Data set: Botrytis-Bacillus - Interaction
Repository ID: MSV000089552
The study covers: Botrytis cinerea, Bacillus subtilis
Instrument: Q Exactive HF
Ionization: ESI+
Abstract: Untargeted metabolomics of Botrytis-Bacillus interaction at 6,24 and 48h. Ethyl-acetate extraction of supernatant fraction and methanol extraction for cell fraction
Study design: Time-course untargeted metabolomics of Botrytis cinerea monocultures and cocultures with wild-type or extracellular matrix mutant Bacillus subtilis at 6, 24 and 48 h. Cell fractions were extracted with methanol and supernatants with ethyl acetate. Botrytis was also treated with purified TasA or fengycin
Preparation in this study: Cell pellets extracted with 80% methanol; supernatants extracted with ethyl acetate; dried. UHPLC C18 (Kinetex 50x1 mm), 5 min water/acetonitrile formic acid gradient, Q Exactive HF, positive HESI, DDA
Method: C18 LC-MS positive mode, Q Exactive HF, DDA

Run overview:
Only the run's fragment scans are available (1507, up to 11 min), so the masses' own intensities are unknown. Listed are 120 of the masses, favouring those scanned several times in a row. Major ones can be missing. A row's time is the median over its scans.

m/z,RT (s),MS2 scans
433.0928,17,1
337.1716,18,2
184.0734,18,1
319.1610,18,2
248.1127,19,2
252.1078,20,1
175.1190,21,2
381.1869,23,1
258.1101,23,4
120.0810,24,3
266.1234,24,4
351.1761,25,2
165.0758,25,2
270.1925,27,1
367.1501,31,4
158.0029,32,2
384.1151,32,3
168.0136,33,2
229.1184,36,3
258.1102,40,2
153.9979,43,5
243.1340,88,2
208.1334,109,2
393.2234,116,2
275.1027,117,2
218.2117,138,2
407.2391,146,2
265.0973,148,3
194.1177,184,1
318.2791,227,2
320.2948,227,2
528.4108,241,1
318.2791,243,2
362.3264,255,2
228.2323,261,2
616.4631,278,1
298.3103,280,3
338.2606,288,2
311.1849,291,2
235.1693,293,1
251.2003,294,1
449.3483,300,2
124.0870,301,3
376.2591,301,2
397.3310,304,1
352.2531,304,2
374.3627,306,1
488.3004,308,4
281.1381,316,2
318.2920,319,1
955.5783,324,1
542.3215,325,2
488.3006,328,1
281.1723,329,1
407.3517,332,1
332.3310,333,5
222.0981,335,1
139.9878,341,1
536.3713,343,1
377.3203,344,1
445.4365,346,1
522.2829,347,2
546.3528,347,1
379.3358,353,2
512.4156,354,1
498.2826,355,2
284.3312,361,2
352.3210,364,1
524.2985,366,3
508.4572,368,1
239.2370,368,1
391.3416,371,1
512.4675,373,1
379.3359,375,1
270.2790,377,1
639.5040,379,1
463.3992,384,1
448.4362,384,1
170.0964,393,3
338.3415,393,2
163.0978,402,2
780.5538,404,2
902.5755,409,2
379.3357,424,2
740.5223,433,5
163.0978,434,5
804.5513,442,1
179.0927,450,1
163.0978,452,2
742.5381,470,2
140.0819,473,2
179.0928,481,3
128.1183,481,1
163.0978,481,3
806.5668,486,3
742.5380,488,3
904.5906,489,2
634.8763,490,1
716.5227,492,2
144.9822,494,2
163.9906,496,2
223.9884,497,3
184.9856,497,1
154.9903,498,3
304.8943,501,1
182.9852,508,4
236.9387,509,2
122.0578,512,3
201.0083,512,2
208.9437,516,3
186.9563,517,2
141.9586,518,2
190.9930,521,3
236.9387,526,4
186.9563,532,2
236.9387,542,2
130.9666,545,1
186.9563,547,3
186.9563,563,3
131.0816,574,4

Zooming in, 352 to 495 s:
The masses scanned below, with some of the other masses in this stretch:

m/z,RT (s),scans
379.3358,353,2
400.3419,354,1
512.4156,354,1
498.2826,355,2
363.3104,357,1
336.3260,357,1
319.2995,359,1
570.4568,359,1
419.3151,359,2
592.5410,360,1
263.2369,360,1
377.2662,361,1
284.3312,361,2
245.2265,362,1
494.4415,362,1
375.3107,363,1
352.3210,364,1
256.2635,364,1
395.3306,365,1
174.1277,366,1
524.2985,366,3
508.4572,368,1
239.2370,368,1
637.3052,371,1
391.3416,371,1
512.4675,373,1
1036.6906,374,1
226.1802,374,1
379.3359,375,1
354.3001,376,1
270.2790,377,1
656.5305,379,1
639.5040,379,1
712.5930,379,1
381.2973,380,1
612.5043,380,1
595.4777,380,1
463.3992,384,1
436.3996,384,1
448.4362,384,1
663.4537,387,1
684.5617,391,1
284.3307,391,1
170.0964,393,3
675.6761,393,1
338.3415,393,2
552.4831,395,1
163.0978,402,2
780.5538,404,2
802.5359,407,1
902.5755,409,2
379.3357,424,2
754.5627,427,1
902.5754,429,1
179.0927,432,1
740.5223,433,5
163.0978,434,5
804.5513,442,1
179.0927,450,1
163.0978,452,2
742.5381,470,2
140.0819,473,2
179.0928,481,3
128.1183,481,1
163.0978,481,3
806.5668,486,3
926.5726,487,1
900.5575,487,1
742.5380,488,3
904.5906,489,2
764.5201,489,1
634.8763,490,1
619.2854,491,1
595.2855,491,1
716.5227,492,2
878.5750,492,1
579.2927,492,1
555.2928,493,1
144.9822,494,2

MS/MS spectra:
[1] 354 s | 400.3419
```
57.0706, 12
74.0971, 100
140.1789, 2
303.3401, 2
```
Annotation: The ion is C23H46NO4+. Estimated probability 0.99.
Peak assignments:
- m/z 57.0706 C4H9+
- m/z 74.0971 C4H12N+

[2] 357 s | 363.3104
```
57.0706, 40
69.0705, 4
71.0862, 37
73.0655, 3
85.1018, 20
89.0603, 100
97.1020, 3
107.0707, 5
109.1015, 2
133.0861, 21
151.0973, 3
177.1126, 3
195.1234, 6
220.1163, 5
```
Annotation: [M+H]+ of 3,6,9,12-Tetraoxatetracosan-1-ol (C20H42O5); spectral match. CCCCCCCCCCCCOCCOCCOCCOCCO The spectrum does not place double bonds or branches.
Peak assignments:
- m/z 57.0706 C4H9+
- m/z 69.0705 C5H9+
- m/z 71.0862 C5H11+
- m/z 73.0655 C4H9O+
- m/z 85.1018 C6H13+
- m/z 97.1020 C7H13+
- m/z 107.0707 C4H11O3+
- m/z 151.0973 C6H15O4+
- m/z 195.1234 C8H19O5+

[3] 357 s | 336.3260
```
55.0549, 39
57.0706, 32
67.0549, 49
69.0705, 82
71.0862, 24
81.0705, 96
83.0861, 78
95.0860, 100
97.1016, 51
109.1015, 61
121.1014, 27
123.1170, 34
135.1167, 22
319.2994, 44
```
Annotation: Tentatively the lipid FA 22:2 amide (C22H41NO, [M+H]+). Estimated probability 0.61.
Peak assignments:
- m/z 55.0549 C4H7+
- m/z 57.0706 C4H9+
- m/z 67.0549 C5H7+
- m/z 69.0705 C5H9+
- m/z 71.0862 C5H11+
- m/z 81.0705 C6H9+
- m/z 83.0861 C6H11+
- m/z 95.0860 C7H11+
- m/z 97.1016 C7H13+
- m/z 109.1015 C8H13+
- m/z 121.1014 C9H13+
- m/z 123.1170 C9H15+
- m/z 135.1167 C10H15+

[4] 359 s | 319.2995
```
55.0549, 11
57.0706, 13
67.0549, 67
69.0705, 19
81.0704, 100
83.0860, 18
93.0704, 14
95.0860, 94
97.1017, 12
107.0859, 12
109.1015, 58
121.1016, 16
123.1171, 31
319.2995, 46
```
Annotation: Appears at about the same time as scan 3, and together they fit one molecule, C22H41NO, as [M+H]+ there and [M+H-NH3]+ here. So this ion is probably C22H39O+.
Peak assignments:
- m/z 55.0549 C4H7+
- m/z 57.0706 C4H9+
- m/z 67.0549 C5H7+
- m/z 69.0705 C5H9+
- m/z 81.0704 C6H9+
- m/z 83.0860 C6H11+
- m/z 93.0704 C7H9+
- m/z 95.0860 C7H11+
- m/z 97.1017 C7H13+
- m/z 107.0859 C8H11+
- m/z 109.1015 C8H13+
- m/z 121.1016 C9H13+
- m/z 123.1171 C9H15+
- m/z 319.2995 C22H39O+ (precursor)

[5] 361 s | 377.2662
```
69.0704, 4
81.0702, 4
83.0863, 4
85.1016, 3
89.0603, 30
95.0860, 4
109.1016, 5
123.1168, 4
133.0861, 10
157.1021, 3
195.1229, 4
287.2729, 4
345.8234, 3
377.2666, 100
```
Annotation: Tentative composition C21H38NaO4+. This ion alone may not settle the call. Estimated probability 0.86.
Peak assignments:
- m/z 69.0704 C5H9+
- m/z 81.0702 C6H9+
- m/z 83.0863 C6H11+
- m/z 85.1016 C6H13+
- m/z 95.0860 C7H11+
- m/z 109.1016 C8H13+
- m/z 123.1168 C9H15+
- m/z 157.1021 C12H13+
- m/z 377.2666 C21H38NaO4+ (precursor)

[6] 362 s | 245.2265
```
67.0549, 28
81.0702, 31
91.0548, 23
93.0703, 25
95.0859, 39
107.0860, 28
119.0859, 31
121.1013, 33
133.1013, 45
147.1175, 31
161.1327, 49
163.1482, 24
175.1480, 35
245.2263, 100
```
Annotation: The ion is C18H29+. Estimated probability 1.00.
Peak assignments:
- m/z 67.0549 C5H7+
- m/z 81.0702 C6H9+
- m/z 91.0548 C7H7+
- m/z 93.0703 C7H9+
- m/z 95.0859 C7H11+
- m/z 107.0860 C8H11+
- m/z 119.0859 C9H11+
- m/z 121.1013 C9H13+
- m/z 133.1013 C10H13+
- m/z 147.1175 C11H15+ (C7H14 lost)
- m/z 161.1327 C12H17+ (C6H12 lost)
- m/z 163.1482 C12H19+ (C6H10 lost)
- m/z 175.1480 C13H19+ (C5H10 lost)
- m/z 245.2263 C18H29+ (precursor)

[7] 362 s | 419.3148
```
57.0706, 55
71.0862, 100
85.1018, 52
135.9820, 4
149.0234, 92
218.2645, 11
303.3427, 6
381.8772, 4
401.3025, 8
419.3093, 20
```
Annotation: Likely formula C26H42O4 ([M+H]+, ion C26H43O4+). Estimated probability 0.97. Class: Benzene and substituted derivatives.
Peak assignments:
- m/z 57.0706 C4H9+
- m/z 71.0862 C5H11+
- m/z 85.1018 C6H13+
- m/z 149.0234 C8H5O3+

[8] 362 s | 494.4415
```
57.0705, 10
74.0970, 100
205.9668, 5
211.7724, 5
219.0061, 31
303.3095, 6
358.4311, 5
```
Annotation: Small ions: 74.0970 C4H12N+, 57.0705 C4H9+.

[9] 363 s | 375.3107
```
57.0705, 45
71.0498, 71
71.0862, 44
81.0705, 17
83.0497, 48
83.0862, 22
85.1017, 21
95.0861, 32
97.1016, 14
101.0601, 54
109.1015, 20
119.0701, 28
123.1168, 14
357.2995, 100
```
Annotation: Small ions: 123.1168 C9H15+, 119.0701 C5H11O3+, 109.1015 C8H13+, 101.0601 C5H9O2+, 97.1016 C7H13+, 95.0861 C7H11+, 85.1017 C6H13+, 83.0862 C6H11+, 83.0497 C5H7O+, 81.0705 C6H9+, 71.0862 C5H11+, 71.0498 C4H7O+, 57.0705 C4H9+.

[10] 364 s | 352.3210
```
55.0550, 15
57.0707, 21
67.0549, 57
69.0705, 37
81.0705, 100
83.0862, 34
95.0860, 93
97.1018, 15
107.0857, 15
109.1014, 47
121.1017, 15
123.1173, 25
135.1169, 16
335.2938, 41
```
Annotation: Tentatively the lipid FA 22:3 (C22H38O2, [M+NH4]+). Estimated probability 0.50.
Peak assignments:
- m/z 55.0550 C4H7+
- m/z 57.0707 C4H9+
- m/z 67.0549 C5H7+
- m/z 69.0705 C5H9+
- m/z 81.0705 C6H9+
- m/z 83.0862 C6H11+
- m/z 95.0860 C7H11+
- m/z 97.1018 C7H13+
- m/z 107.0857 C8H11+
- m/z 109.1014 C8H13+
- m/z 121.1017 C9H13+
- m/z 123.1173 C9H15+
- m/z 135.1169 C10H15+

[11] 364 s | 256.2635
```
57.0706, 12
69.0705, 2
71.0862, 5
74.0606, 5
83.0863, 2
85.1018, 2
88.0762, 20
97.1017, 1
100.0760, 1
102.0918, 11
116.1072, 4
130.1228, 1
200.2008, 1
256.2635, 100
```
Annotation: [M+H]+ of C16H33NO; probably Palmitamide, CCCCCCCCCCCCCCCC(N)=O or a near isomer. Estimated probability 0.88. Class: Fatty Acyls.
Peak assignments:
- m/z 57.0706 C4H9+
- m/z 69.0705 C5H9+
- m/z 71.0862 C5H11+
- m/z 74.0606 C3H8NO+
- m/z 83.0863 C6H11+
- m/z 85.1018 C6H13+
- m/z 88.0762 C4H10NO+
- m/z 97.1017 C7H13+
- m/z 100.0760 C5H10NO+
- m/z 102.0918 C5H12NO+
- m/z 116.1072 C6H14NO+
- m/z 130.1228 C7H16NO+
- m/z 200.2008 C12H26NO+ (C4H8 lost)
- m/z 256.2635 C16H34NO+ (precursor)

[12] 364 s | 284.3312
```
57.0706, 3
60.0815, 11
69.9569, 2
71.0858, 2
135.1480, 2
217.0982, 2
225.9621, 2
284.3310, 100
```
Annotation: Likely formula C19H42N ([M]+, ion C19H42N+). Estimated probability 0.96. Class: Organonitrogen compounds.
Peak assignments:
- m/z 57.0706 C4H9+
- m/z 60.0815 C3H10N+
- m/z 71.0858 C5H11+
- m/z 284.3310 C19H42N+ (precursor)
Chance of each structure for C19H42N [M]+:
- cetrimonium, CCCCCCCCCCCCCCCC[N+](C)(C)C: 0.17
- not listed: 0.83

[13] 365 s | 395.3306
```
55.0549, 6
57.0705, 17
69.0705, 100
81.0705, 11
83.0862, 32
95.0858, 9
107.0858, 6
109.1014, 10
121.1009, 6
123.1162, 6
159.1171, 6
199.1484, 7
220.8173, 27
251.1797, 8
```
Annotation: Likely formula C28H42O ([M+H]+, ion C28H43O+). Estimated probability 0.73. Class: Steroids and steroid derivatives.
Peak assignments:
- m/z 55.0549 C4H7+
- m/z 57.0705 C4H9+
- m/z 69.0705 C5H9+
- m/z 81.0705 C6H9+
- m/z 83.0862 C6H11+
- m/z 95.0858 C7H11+
- m/z 107.0858 C8H11+
- m/z 109.1014 C8H13+
- m/z 121.1009 C9H13+
- m/z 123.1162 C9H15+
- m/z 159.1171 C12H15+
- m/z 199.1484 C15H19+
- m/z 251.1797 C19H23+
Chance of each structure:
- CC(C)C(C)C=CC(C)C1CC=C2C3=C(CCC21C)C1(C)CCC(O)CC1=CC3 as [M+H]+: 0.28
- Cerevisterol, CC(C)C(C)C=CC(C)C1CCC2C3=CC(O)C4(O)CC(O)CCC4(C)C3CCC21C as [M+H-2H2O]+: 0.14
- not listed: 0.58

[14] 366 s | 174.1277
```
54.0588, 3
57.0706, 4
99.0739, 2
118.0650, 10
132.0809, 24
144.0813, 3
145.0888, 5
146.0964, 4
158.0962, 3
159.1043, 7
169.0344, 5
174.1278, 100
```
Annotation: [M+H]+ of C12H15N, probably 2,2,4-Trimethyl-1,2-dihydroquinoline, CC1=CC(C)(C)Nc2ccccc21. Estimated probability 0.85. Class: Quinolines and derivatives.
Peak assignments:
- m/z 57.0706 C4H9+
- m/z 118.0650 C8H8N+ (C4H8 lost)
- m/z 132.0809 C9H10N+ (C3H6 lost)
- m/z 144.0813 C10H10N+ (C2H6 lost)
- m/z 145.0888 C10H11N+•
- m/z 146.0964 C10H12N+ (C2H4 lost)
- m/z 158.0962 C11H12N+ (CH4 lost)
- m/z 159.1043 C11H13N+•
- m/z 174.1278 C12H16N+ (precursor)
Chance of each structure for C12H15N [M+H]+:
- 2,2,4-Trimethyl-1,2-dihydroquinoline, CC1=CC(C)(C)Nc2ccccc21: 0.85
- not listed: 0.15

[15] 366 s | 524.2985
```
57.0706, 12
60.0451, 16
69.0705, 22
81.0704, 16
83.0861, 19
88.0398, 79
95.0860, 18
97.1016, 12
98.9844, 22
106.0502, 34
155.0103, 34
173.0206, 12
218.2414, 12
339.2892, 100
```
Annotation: The ion is C24H47NO9P+. Estimated probability 1.00. Class: Glycerophospholipids.
Peak assignments:
- m/z 57.0706 C4H9+
- m/z 60.0451 C2H6NO+
- m/z 69.0705 C5H9+
- m/z 81.0704 C6H9+
- m/z 83.0861 C6H11+
- m/z 88.0398 C3H6NO2+
- m/z 95.0860 C7H11+
- m/z 97.1016 C7H13+
- m/z 98.9844 H4O4P+
- m/z 106.0502 C3H8NO3+
- m/z 155.0103 C3H8O5P+
- m/z 173.0206 C3H10O6P+

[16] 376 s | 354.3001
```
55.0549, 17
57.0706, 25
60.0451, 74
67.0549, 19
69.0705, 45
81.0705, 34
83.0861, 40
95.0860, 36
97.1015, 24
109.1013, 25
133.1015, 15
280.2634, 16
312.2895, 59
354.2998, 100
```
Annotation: Likely formula C21H39NO3 ([M+H]+, ion C21H40NO3+). Estimated probability 0.76. Class: Fatty Acyls.
Peak assignments:
- m/z 55.0549 C4H7+
- m/z 57.0706 C4H9+
- m/z 60.0451 C2H6NO+
- m/z 67.0549 C5H7+
- m/z 69.0705 C5H9+
- m/z 81.0705 C6H9+
- m/z 83.0861 C6H11+
- m/z 95.0860 C7H11+
- m/z 97.1015 C7H13+
- m/z 109.1013 C8H13+
- m/z 133.1015 C10H13+
- m/z 280.2634 C18H34NO+ (C3H6O2 lost)
- m/z 354.2998 C21H40NO3+ (precursor)
Chance of each structure:
- methyl 10-acetamido-9-hydroxyoctadecanoate, CCCCCCCCC(NC(C)=O)C(O)CCCCCCCC(=O)OC as [M+H-H2O]+: 0.18
- CCCCCCCCC1N=C(C)OC1CCCCCCCC(=O)OC as [M+H]+: 0.08
- methyl 8-[(2S,3R)-1-acetyl-3-octylaziridin-2-yl]octanoate, CCCCCCCCC1C(CCCCCCCC(=O)OC)N1C(C)=O as [M+H]+: 0.07
- CCCCCCCCC1OC(C)=NC1CCCCCCCC(=O)OC as [M+H]+: 0.06
- not listed: 0.61

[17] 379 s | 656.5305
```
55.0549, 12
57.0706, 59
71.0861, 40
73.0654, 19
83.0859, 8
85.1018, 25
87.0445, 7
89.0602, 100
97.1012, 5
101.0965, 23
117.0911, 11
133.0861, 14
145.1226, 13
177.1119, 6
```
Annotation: [M+NH4]+ of C34H70O10; probably CCCCCCCCCCCCCCCCOCCOCCOCCOCCOCCOCCOCCOCCOCCO or a near isomer. Estimated probability 0.70. Class: Organooxygen compounds.
Peak assignments:
- m/z 55.0549 C4H7+
- m/z 57.0706 C4H9+
- m/z 71.0861 C5H11+
- m/z 73.0654 C4H9O+
- m/z 83.0859 C6H11+
- m/z 85.1018 C6H13+
- m/z 87.0445 C4H7O2+
- m/z 97.1012 C7H13+
- m/z 101.0965 C6H13O+
- m/z 117.0911 C6H13O2+
- m/z 145.1226 C8H17O2+

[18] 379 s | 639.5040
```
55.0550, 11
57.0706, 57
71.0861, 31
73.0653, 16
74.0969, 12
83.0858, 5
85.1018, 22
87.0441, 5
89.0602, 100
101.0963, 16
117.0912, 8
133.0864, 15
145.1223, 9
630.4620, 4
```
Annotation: Elutes with scan 17, and together they fit one molecule, C34H70O10, as [M+NH4]+ there and [M+H]+ here. So this ion is probably C34H71O10+.
Peak assignments:
- m/z 55.0550 C4H7+
- m/z 57.0706 C4H9+
- m/z 71.0861 C5H11+
- m/z 73.0653 C4H9O+
- m/z 83.0858 C6H11+
- m/z 85.1018 C6H13+
- m/z 87.0441 C4H7O2+
- m/z 101.0963 C6H13O+
- m/z 117.0912 C6H13O2+
- m/z 145.1223 C8H17O2+
Chance of each structure for C34H70O10 [M+H]+:
- CCCCCCCCCCCCCCCCOCCOCCOCCOCCOCCOCCOCCOCCOCCO: 0.53
- not listed: 0.47

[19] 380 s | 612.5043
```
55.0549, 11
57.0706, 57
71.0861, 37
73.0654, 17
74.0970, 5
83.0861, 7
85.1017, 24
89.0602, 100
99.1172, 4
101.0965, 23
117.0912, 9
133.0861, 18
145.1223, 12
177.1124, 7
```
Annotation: Tentatively CCCCCCCCCCCCOCCOCCOCCOCCOCCOCCOCCOCCOCCCC or a related isomer (C32H66O9, [M+NH4]+). Estimated probability 0.66. Class: Organooxygen compounds.
Peak assignments:
- m/z 55.0549 C4H7+
- m/z 57.0706 C4H9+
- m/z 71.0861 C5H11+
- m/z 73.0654 C4H9O+
- m/z 83.0861 C6H11+
- m/z 85.1017 C6H13+
- m/z 99.1172 C7H15+
- m/z 101.0965 C6H13O+
- m/z 117.0912 C6H13O2+
- m/z 145.1223 C8H17O2+

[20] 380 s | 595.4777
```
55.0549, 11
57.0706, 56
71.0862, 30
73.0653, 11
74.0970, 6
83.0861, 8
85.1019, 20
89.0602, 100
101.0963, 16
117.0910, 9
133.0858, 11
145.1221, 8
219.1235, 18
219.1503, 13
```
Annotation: Comes out with scan 19, and together they fit one molecule, C32H66O9, as [M+NH4]+ there and [M+H]+ here. The ion is then C32H67O9+.
Peak assignments:
- m/z 55.0549 C4H7+
- m/z 57.0706 C4H9+
- m/z 71.0862 C5H11+
- m/z 73.0653 C4H9O+
- m/z 83.0861 C6H11+
- m/z 85.1019 C6H13+
- m/z 101.0963 C6H13O+
- m/z 117.0910 C6H13O2+
- m/z 145.1221 C8H17O2+
- m/z 219.1235 C10H19O5+
Chance of each structure for C32H66O9 [M+H]+:
- CCCCCCCCCCCCCCCCOCCOCCOCCOCCOCCOCCOCCOCCO: 0.49
- not listed: 0.51

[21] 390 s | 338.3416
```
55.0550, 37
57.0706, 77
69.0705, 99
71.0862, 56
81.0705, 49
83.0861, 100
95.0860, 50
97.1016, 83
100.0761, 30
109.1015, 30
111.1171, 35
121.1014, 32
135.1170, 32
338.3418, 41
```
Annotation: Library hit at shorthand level: FA 22:1 amide | C22H43NO | [M+H]+. Belongs to fatty acid amide.
Peak assignments:
- m/z 55.0550 C4H7+
- m/z 57.0706 C4H9+
- m/z 69.0705 C5H9+
- m/z 71.0862 C5H11+
- m/z 81.0705 C6H9+
- m/z 83.0861 C6H11+
- m/z 95.0860 C7H11+
- m/z 97.1016 C7H13+
- m/z 100.0761 C5H10NO+
- m/z 109.1015 C8H13+
- m/z 111.1171 C8H15+
- m/z 121.1014 C9H13+
- m/z 135.1170 C10H15+
- m/z 338.3418 C22H44NO+ (precursor)

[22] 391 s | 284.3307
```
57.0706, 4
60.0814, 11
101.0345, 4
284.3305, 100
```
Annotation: The ion is C19H42N+. Estimated probability 0.92. Class: Organonitrogen compounds.
Peak assignments:
- m/z 57.0706 C4H9+
- m/z 60.0814 C3H10N+
- m/z 284.3305 C19H42N+ (precursor)

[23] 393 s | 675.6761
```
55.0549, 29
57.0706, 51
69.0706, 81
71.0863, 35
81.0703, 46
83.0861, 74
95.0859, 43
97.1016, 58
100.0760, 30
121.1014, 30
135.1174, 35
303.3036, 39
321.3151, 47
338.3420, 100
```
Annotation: Comes out with scan 21, and together they fit one molecule, C22H43NO, as [M+H]+ there and [2M+H]+ here. The ion is then C44H87N2O2+.
Peak assignments:
- m/z 55.0549 C4H7+
- m/z 57.0706 C4H9+
- m/z 69.0706 C5H9+
- m/z 71.0863 C5H11+
- m/z 81.0703 C6H9+
- m/z 83.0861 C6H11+
- m/z 95.0859 C7H11+
- m/z 97.1016 C7H13+
- m/z 100.0760 C5H10NO+
- m/z 121.1014 C9H13+
- m/z 135.1174 C10H15+
- m/z 338.3420 C22H44NO+

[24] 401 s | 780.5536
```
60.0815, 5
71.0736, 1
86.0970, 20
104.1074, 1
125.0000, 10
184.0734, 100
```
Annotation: Lipid: PC 36:5 (C44H78NO8P, [M+H]+). Only the total of carbons and double bonds is known.
Peak assignments:
- m/z 60.0815 C3H10N+
- m/z 86.0970 C5H12N+
- m/z 125.0000 C2H6O4P+
- m/z 184.0734 C5H15NO4P+

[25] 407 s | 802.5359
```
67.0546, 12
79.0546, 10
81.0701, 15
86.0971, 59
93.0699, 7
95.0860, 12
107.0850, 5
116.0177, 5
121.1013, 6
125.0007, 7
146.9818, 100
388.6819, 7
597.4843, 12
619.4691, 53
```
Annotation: Elutes with scan 24, and the two masses fit one molecule, C44H78NO8P, as [M+H]+ there and [M+Na]+ here. [M+Na]+ of PC 36:5, C44H78NO8P. Estimated probability 0.90.
Peak assignments:
- m/z 67.0546 C5H7+
- m/z 79.0546 C6H7+
- m/z 81.0701 C6H9+
- m/z 86.0971 C5H12N+
- m/z 93.0699 C7H9+
- m/z 95.0860 C7H11+
- m/z 107.0850 C8H11+
- m/z 121.1013 C9H13+
- m/z 146.9818 C2H5NaO4P+
- m/z 619.4691 C32H69NaO7P+

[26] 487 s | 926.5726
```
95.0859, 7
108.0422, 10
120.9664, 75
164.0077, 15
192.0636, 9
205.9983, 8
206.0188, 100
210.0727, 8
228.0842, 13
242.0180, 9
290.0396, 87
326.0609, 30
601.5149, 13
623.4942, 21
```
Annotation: Likely formula C47H86NO13P ([M+Na]+, ion C47H86NNaO13P+). Estimated probability 0.91. Class: Glycerophospholipids.
Peak assignments:
- m/z 95.0859 C7H11+
- m/z 108.0422 C4H7NNaO+
- m/z 164.0077 C6H5NaO4+•
- m/z 192.0636 C8H11NNaO3+
- m/z 205.9983 C7H6NNaO3P+
- m/z 206.0188 C4H10NNaO5P+
- m/z 228.0842 C8H15NNaO5+

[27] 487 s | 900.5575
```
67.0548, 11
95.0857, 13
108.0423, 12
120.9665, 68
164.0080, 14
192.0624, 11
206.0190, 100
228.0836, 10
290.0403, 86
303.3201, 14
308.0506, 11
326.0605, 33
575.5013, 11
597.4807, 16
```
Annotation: Likely formula C45H84NO13P ([M+Na]+, ion C45H84NNaO13P+). Estimated probability 0.91. Class: Glycerophospholipids.
Peak assignments:
- m/z 67.0548 C5H7+
- m/z 95.0857 C7H11+
- m/z 108.0423 C4H7NNaO+
- m/z 164.0080 C2H8NNaO4P+
- m/z 206.0190 C4H10NNaO5P+
- m/z 290.0403 C8H14NNaO7P+
- m/z 575.5013 C35H68NaO4+
Chance of each structure for C45H84NO13P [M+Na]+:
- CCCCCC=CCC=CCCCCCCCC(=O)OC(COC(=O)CCCCCCCCCCCCCCC)COP(=O)(O)OCCNCC1(O)OCC(O)C(O)C1O: 0.38
- CCCCCC=CCC=CCCCCCCCC(=O)OC(COC(=O)CCCCCCCCCCCCCCC)COP(=O)(O)OCCNC1OC(CO)C(O)C(O)C1O: 0.04
- not listed: 0.58

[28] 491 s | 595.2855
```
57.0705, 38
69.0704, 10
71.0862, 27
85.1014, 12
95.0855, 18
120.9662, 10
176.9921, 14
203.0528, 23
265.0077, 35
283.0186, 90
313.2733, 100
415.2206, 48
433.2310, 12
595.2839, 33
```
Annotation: The ion is C25H49NaO12P+.

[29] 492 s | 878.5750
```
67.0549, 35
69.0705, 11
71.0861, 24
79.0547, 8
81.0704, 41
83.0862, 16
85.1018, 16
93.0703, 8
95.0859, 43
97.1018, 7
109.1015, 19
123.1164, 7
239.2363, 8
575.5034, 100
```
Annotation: Appears at about the same time as scan 27, and together they fit one molecule, C45H84NO13P, as [M+Na]+ there and [M+H]+ here. That would make the ion C45H85NO13P+.
Peak assignments:
- m/z 67.0549 C5H7+
- m/z 69.0705 C5H9+
- m/z 71.0861 C5H11+
- m/z 79.0547 C6H7+
- m/z 81.0704 C6H9+
- m/z 83.0862 C6H11+
- m/z 85.1018 C6H13+
- m/z 93.0703 C7H9+
- m/z 95.0859 C7H11+
- m/z 97.1018 C7H13+
- m/z 109.1015 C8H13+
- m/z 123.1164 C9H15+
- m/z 575.5034 C37H67O4+

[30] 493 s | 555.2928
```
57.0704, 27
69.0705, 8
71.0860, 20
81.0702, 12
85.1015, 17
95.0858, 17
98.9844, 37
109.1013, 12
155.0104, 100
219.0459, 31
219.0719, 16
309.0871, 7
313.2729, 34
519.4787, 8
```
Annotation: Tentatively the lipid LPI 16:0 (C25H49O12P, [M+H-H2O]+). Estimated probability 0.62.
Peak assignments:
- m/z 57.0704 C4H9+
- m/z 69.0705 C5H9+
- m/z 71.0860 C5H11+
- m/z 81.0702 C6H9+
- m/z 85.1015 C6H13+
- m/z 95.0858 C7H11+
- m/z 98.9844 H4O4P+
- m/z 109.1013 C8H13+
- m/z 155.0104 C3H8O5P+

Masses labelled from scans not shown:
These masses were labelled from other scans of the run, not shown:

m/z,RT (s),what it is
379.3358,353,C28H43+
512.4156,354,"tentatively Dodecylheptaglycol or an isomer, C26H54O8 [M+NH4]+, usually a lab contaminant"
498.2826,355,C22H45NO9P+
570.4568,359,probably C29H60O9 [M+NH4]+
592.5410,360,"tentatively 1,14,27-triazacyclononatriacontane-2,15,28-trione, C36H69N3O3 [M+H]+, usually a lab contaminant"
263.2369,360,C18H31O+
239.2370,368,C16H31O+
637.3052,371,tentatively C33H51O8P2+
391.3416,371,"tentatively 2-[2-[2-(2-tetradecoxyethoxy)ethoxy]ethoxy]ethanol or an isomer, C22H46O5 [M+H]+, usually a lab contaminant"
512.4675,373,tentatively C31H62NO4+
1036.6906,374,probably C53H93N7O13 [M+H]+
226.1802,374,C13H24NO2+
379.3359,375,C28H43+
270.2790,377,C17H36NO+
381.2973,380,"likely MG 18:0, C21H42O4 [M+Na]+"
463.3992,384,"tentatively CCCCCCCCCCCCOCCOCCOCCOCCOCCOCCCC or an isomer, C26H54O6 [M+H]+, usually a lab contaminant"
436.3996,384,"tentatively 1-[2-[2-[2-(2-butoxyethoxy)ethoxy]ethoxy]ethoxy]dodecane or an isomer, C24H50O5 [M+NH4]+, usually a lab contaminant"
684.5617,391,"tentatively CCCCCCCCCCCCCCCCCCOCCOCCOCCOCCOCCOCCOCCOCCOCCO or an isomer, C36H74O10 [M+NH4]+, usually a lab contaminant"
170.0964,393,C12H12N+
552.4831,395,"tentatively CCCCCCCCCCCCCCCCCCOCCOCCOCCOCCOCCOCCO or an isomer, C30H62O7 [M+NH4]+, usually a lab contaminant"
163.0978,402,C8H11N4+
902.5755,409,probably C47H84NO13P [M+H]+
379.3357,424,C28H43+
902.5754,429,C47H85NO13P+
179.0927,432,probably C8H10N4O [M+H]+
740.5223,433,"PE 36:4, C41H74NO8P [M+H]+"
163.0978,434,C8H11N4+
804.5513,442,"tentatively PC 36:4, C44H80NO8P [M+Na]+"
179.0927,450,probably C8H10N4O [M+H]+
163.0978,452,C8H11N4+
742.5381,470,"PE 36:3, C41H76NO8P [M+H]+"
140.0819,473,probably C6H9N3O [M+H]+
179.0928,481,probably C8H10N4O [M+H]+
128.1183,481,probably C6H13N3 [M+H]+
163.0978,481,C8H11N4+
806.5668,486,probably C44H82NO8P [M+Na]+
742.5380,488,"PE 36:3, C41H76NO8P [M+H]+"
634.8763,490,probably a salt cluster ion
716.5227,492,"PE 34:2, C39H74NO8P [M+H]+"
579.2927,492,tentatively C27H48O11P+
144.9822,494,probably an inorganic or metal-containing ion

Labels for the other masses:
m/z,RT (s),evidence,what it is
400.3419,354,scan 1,C23H46NO4+
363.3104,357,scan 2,"putatively 3,6,9,12-Tetraoxatetracosan-1-ol or an isomer, C20H42O5 [M+H]+, usually a lab contaminant"
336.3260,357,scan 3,"tentatively FA 22:2 amide, C22H41NO [M+H]+, usually a lab contaminant"
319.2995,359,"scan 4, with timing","probably [M+H-NH3]+ of the molecule that gives 336.3260 (tentatively FA 22:2 amide), usually a lab contaminant"
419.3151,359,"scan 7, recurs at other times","probably C26H42O4 [M+H]+ (perhaps background, or a peak's tail)"
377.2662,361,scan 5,tentatively C21H38NaO4+
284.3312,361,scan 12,probably C19H42N [M]+
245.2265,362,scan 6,C18H29+
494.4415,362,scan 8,not assigned
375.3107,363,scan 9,not assigned
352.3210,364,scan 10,"tentatively FA 22:3, C22H38O2 [M+NH4]+"
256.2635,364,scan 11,"likely Palmitamide or an isomer, C16H33NO [M+H]+, usually a lab contaminant"
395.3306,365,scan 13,probably C28H42O [M+H]+
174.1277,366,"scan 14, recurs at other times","likely 2,2,4-Trimethyl-1,2-dihydroquinoline, C12H15N [M+H]+, usually a lab contaminant (perhaps background, or a peak's tail)"
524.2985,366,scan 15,C24H47NO9P+
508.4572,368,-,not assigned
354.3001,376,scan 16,probably C21H39NO3 [M+H]+
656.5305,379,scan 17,"likely CCCCCCCCCCCCCCCCOCCOCCOCCOCCOCCOCCOCCOCCOCCO or an isomer, C34H70O10 [M+NH4]+, usually a lab contaminant"
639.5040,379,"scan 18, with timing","probably [M+H]+ of the molecule that gives 656.5305 (likely CCCCCCCCCCCCCCCCOCCOCCOCCOCCOCCOCCOCCOCCOCCO or an isomer), usually a lab contaminant"
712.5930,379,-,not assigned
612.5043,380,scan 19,"tentatively CCCCCCCCCCCCOCCOCCOCCOCCOCCOCCOCCOCCOCCCC or an isomer, C32H66O9 [M+NH4]+, usually a lab contaminant"
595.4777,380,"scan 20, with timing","probably [M+H]+ of the molecule that gives 612.5043 (tentatively CCCCCCCCCCCCOCCOCCOCCOCCOCCOCCOCCOCCOCCCC or an isomer), usually a lab contaminant"
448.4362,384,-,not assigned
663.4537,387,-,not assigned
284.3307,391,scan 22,C19H42N+
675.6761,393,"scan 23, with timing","probably [2M+H]+ of the molecule that gives 338.3415 (putatively FA 22:1 amide), usually a lab contaminant"
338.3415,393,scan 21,"putatively FA 22:1 amide, C22H43NO [M+H]+, usually a lab contaminant"
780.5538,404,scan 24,"PC 36:5, C44H78NO8P [M+H]+"
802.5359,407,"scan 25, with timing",probably [M+Na]+ of the molecule that gives 780.5538 (PC 36:5)
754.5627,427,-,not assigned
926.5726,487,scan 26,probably C47H86NO13P [M+Na]+
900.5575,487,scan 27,probably C45H84NO13P [M+Na]+
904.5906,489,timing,probably [M+H]+ of the molecule that gives 926.5726 (C47H86NO13P)
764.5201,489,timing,probably [M+Na]+ of the molecule that gives 742.5380 (PE 36:3)
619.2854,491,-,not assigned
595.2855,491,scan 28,probably C25H49NaO12P+
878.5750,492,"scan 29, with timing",probably [M+H]+ of the molecule that gives 900.5575 (C45H84NO13P)
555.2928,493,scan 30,"tentatively LPI 16:0, C25H49O12P [M+H-H2O]+"

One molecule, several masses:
- At 357 s, 2 masses probably come from one molecule, tentatively FA 22:2 amide (C22H41NO), usually a lab contaminant: 336.3260 [M+H]+ and 319.2995 [M+H-NH3]+.
- At 379 s, 2 masses probably come from one molecule, likely CCCCCCCCCCCCCCCCOCCOCCOCCOCCOCCOCCOCCOCCOCCO or an isomer (C34H70O10), usually a lab contaminant: 656.5305 [M+NH4]+ and 639.5040 [M+H]+.
- At 380 s, 2 masses probably come from one molecule, tentatively CCCCCCCCCCCCOCCOCCOCCOCCOCCOCCOCCOCCOCCCC or an isomer (C32H66O9), usually a lab contaminant: 612.5043 [M+NH4]+ and 595.4777 [M+H]+.
- At 393 s, 2 masses probably come from one molecule, putatively FA 22:1 amide (C22H43NO), usually a lab contaminant: 338.3415 [M+H]+ and 675.6761 [2M+H]+.
- At 404 s, 2 masses probably come from one molecule, PC 36:5 (C44H78NO8P): 780.5538 [M+H]+ and 802.5359 [M+Na]+.
- At 487 s, 2 masses probably come from one molecule, C47H86NO13P: 926.5726 [M+Na]+ and 904.5906 [M+H]+.
- At 487 s, 2 masses probably come from one molecule, C45H84NO13P: 900.5575 [M+Na]+ and 878.5750 [M+H]+.
- At 488 s, 2 masses probably come from one molecule, PE 36:3 (C41H76NO8P): 742.5380 [M+H]+ and 764.5201 [M+Na]+.